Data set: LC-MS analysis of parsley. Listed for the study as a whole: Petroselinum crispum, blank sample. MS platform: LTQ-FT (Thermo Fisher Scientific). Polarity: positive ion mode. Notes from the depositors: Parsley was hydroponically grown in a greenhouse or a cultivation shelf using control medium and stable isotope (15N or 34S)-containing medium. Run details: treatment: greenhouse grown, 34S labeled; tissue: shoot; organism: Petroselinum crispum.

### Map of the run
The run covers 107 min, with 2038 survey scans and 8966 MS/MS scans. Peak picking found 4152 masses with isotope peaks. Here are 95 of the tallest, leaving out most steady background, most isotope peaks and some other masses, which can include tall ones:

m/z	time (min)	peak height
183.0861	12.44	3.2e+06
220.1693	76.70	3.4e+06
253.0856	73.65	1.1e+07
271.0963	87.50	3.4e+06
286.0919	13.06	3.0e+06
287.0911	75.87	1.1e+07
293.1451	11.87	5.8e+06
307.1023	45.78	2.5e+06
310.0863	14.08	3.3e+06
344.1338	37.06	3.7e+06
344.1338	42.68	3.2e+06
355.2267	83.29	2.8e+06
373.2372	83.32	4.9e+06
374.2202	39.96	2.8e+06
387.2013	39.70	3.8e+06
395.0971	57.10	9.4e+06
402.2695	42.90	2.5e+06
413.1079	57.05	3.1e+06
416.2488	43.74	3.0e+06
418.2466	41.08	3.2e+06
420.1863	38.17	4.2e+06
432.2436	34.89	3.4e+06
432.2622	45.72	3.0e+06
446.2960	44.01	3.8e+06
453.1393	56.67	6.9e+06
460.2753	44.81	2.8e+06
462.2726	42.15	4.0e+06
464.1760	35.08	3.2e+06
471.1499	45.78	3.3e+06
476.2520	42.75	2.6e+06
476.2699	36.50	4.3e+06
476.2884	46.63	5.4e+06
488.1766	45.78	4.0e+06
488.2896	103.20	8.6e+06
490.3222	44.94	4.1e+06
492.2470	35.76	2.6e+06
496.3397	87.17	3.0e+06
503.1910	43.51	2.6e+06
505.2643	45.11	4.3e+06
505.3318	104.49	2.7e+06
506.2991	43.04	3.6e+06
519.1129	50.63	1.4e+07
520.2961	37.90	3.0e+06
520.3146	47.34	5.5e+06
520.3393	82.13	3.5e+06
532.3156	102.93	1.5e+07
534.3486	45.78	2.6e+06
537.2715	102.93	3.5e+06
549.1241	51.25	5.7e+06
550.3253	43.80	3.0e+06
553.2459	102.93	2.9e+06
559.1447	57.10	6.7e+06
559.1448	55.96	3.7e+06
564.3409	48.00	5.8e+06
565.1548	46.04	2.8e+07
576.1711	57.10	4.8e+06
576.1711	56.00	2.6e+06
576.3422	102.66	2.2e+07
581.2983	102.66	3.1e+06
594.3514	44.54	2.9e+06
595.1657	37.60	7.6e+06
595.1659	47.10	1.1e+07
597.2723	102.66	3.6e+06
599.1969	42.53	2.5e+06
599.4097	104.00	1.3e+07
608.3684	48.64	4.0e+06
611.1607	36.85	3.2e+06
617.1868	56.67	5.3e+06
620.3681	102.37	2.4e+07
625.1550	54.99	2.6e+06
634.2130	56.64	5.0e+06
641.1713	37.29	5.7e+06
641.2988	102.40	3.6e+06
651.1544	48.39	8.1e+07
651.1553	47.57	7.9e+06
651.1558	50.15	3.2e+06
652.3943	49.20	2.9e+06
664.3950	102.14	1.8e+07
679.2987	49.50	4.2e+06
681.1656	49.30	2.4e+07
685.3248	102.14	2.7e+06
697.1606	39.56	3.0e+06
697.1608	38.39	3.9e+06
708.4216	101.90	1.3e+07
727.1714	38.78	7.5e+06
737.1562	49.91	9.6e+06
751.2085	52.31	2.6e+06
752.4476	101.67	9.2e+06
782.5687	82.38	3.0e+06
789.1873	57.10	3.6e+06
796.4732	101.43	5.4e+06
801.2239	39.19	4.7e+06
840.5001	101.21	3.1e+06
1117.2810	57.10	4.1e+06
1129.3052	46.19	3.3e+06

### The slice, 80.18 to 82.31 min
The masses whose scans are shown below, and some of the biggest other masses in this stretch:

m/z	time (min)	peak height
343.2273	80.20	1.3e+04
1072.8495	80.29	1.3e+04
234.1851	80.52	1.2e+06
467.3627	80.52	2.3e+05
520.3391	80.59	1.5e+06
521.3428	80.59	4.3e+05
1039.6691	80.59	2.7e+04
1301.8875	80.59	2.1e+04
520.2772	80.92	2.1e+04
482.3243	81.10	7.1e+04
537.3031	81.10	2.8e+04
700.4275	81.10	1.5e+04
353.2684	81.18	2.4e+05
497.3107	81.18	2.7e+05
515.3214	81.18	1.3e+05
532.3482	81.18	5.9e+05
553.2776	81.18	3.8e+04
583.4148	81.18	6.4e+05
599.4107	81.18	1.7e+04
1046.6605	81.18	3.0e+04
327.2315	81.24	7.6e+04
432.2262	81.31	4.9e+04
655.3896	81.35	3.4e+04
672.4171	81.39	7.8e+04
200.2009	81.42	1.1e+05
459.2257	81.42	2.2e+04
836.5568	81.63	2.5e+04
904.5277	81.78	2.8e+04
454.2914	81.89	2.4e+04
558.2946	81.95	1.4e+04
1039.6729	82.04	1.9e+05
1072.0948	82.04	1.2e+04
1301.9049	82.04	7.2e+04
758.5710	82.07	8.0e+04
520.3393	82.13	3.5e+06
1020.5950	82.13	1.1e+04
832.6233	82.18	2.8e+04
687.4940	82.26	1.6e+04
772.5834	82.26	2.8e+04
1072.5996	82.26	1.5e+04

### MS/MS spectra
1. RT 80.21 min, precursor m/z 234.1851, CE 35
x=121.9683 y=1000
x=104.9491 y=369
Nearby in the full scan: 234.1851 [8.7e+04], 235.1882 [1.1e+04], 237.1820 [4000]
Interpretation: Best ion formula, uncertain: C15H24NO+. A better scan would help confirm this. Much of the strong signal is not assigned to this ion.

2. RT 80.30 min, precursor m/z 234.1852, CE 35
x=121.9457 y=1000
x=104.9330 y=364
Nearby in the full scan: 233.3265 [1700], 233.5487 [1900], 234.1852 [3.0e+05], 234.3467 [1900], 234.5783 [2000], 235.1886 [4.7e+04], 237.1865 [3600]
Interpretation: Best ion formula, uncertain: C15H24NO+. A better scan would help confirm this. Much of the strong signal is not assigned to this ion.

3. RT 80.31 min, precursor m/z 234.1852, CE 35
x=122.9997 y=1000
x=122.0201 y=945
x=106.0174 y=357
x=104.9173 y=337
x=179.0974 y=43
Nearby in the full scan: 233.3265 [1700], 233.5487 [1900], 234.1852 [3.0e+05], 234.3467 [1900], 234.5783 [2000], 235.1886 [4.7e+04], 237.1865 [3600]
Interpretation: Best ion formula, uncertain: C15H24NO+. A better scan would help confirm this. Much of the strong signal is not assigned to this ion.

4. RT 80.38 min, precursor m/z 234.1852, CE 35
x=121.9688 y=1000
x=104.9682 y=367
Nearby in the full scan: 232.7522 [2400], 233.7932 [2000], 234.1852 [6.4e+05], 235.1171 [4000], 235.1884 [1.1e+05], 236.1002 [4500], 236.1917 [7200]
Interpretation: Best ion formula, uncertain: C15H24NO+. Much of the strong signal is not assigned to this ion.

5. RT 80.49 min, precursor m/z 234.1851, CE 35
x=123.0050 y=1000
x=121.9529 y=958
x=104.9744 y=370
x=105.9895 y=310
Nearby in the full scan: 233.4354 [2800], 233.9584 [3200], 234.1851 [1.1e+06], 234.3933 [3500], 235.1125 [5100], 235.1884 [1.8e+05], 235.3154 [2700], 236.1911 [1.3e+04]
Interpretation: Best ion formula, uncertain: C15H24NO+. Much of the strong signal is not assigned to this ion.

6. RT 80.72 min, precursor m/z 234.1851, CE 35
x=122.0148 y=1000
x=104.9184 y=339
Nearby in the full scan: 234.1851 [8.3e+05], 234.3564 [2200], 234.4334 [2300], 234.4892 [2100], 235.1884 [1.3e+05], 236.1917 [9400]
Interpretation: Best ion formula, uncertain: C15H24NO+. A better scan would help confirm this.

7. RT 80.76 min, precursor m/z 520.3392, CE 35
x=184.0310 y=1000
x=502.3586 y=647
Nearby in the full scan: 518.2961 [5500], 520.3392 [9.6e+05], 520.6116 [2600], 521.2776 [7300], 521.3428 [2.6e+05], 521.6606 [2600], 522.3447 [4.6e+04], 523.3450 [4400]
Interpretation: Best ion formula, uncertain: C26H51NO7P+. A better scan would help confirm this.

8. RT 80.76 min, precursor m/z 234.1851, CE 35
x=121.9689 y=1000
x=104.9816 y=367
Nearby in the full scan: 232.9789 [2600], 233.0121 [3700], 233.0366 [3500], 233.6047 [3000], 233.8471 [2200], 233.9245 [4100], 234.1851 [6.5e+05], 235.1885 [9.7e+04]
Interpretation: Best ion formula, uncertain: C15H24NO+. Much of the strong signal is not assigned to this ion.

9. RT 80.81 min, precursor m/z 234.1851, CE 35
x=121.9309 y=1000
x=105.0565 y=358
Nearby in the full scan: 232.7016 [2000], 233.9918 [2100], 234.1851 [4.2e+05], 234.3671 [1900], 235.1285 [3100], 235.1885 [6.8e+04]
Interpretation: Best ion formula, uncertain: C15H24NO+. A better scan would help confirm this. Much of the strong signal is not assigned to this ion.

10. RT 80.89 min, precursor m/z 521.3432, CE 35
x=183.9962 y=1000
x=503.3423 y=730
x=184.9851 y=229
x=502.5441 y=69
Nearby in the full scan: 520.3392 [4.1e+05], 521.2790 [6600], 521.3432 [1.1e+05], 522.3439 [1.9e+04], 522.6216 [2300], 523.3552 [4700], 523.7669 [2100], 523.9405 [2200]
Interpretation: Best ion formula, uncertain: C26H51NO7P+. What was isolated is the M+1 isotope of that ion.

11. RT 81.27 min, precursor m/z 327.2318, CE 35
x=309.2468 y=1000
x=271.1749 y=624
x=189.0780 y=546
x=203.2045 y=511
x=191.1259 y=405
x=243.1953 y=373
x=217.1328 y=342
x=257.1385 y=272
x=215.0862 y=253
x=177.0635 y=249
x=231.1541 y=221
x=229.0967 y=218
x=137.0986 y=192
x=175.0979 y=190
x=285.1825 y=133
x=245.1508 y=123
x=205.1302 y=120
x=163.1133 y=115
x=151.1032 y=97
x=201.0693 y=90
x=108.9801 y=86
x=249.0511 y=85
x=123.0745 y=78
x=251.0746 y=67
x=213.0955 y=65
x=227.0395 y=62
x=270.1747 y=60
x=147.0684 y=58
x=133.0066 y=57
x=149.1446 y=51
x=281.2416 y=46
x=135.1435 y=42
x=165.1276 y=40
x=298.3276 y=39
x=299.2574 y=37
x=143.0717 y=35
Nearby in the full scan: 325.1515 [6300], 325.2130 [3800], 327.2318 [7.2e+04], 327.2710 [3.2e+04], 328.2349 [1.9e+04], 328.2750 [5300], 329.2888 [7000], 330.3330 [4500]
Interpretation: Best ion formula, uncertain: C22H31O2+. A better scan would help confirm this. Much of the strong signal is not assigned to this ion.

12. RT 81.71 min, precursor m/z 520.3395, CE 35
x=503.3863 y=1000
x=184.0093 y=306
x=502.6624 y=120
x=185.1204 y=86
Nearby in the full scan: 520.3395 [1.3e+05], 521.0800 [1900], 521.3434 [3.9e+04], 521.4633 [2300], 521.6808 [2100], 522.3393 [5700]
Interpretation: Best ion formula, uncertain: C26H51NO7P+. A better scan would help confirm this. Much of the strong signal is not assigned to this ion.

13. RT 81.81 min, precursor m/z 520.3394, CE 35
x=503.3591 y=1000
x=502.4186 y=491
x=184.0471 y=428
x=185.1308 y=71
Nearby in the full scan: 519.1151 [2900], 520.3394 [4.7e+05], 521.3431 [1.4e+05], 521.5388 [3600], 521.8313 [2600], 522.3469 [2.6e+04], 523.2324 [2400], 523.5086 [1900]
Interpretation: Best ion formula, uncertain: C26H51NO7P+. A better scan would help confirm this. Much of the strong signal is not assigned to this ion.

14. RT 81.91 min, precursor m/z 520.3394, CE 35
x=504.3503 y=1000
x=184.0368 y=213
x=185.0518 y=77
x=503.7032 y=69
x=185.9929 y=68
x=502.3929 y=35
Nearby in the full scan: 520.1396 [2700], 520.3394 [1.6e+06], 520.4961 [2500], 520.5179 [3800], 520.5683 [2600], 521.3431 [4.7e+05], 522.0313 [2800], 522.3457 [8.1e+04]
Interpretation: Best ion formula, uncertain: C26H51NO7P+. Much of the strong signal is not assigned to this ion.

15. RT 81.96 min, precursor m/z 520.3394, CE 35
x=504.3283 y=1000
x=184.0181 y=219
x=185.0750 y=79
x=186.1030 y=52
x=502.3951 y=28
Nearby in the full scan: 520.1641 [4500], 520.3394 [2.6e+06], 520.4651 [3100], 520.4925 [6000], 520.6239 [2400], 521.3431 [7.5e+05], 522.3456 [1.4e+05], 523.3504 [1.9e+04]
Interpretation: Best ion formula, uncertain: C26H51NO7P+. A better scan would help confirm this. Much of the strong signal is not assigned to this ion.

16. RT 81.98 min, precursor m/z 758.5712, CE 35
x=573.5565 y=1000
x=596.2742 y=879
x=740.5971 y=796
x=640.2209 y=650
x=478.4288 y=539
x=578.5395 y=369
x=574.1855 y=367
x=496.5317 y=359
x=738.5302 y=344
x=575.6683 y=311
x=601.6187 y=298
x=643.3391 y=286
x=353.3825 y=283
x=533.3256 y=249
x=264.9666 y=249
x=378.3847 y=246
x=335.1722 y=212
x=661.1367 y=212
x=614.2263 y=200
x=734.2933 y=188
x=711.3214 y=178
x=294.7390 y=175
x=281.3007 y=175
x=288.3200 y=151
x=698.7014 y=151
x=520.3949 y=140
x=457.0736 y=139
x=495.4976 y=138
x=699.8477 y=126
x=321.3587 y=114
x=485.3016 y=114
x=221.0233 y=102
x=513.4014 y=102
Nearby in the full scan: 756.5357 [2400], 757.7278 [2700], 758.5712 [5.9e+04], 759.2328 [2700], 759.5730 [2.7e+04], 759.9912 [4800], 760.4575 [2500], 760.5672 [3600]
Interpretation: Best ion formula, uncertain: C42H81NO8P+. A better scan would help confirm this. Much of the strong signal is not assigned to this ion.

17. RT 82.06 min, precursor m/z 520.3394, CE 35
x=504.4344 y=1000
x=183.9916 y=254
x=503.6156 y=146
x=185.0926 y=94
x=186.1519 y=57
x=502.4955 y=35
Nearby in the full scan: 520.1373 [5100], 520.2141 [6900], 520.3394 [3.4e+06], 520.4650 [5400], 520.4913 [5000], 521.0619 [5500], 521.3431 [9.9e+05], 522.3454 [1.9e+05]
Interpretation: Best ion formula, uncertain: C26H51NO7P+. A better scan would help confirm this. Much of the strong signal is not assigned to this ion.

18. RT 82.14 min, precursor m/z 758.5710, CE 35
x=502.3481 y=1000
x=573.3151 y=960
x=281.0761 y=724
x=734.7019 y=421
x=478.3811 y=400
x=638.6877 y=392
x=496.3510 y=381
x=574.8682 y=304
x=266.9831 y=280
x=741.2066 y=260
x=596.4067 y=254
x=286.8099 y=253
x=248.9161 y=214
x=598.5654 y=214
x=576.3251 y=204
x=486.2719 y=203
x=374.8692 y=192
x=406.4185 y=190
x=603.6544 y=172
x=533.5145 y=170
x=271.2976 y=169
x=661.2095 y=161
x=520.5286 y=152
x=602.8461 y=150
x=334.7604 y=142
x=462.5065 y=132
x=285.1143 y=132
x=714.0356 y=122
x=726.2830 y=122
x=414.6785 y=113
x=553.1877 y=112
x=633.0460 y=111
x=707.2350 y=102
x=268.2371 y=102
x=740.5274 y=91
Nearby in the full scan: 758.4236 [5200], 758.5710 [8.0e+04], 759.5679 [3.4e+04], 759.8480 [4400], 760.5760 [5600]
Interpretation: Best ion formula, uncertain: C42H81NO8P+. A better scan would help confirm this. Much of the strong signal is not assigned to this ion.

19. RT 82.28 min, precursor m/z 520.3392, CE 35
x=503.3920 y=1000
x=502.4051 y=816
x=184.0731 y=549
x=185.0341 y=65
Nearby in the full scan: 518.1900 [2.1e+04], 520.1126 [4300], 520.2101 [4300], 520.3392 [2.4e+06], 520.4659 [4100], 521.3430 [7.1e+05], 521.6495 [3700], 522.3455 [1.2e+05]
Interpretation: Best ion formula, uncertain: C26H51NO7P+. Much of the strong signal is not assigned to this ion.

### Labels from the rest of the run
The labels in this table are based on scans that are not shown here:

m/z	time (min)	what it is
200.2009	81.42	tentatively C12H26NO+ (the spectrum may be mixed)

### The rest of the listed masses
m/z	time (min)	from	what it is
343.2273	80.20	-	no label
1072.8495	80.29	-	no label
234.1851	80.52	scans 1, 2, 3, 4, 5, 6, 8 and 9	tentatively C15H24NO+ (the spectrum may be mixed)
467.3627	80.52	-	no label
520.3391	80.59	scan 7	tentatively C26H51NO7P+
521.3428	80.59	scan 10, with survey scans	probably an isotope peak of 520.3391
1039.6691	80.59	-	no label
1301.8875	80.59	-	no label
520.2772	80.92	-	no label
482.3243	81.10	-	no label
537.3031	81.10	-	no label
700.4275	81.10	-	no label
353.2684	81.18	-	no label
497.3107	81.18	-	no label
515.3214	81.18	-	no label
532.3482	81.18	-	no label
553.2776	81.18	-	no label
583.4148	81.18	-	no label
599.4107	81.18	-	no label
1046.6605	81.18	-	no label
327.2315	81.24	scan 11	tentatively C22H31O2+ (the spectrum may be mixed)
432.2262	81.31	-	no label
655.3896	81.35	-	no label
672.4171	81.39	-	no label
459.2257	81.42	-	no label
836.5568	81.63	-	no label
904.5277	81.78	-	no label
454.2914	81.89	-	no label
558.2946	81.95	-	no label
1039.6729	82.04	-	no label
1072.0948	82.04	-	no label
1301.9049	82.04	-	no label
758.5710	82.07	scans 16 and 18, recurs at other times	tentatively C42H81NO8P+ (the spectrum may be mixed) (perhaps background, or a peak's tail)
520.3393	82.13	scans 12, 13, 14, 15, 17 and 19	tentatively C26H51NO7P+ (the spectrum may be mixed)
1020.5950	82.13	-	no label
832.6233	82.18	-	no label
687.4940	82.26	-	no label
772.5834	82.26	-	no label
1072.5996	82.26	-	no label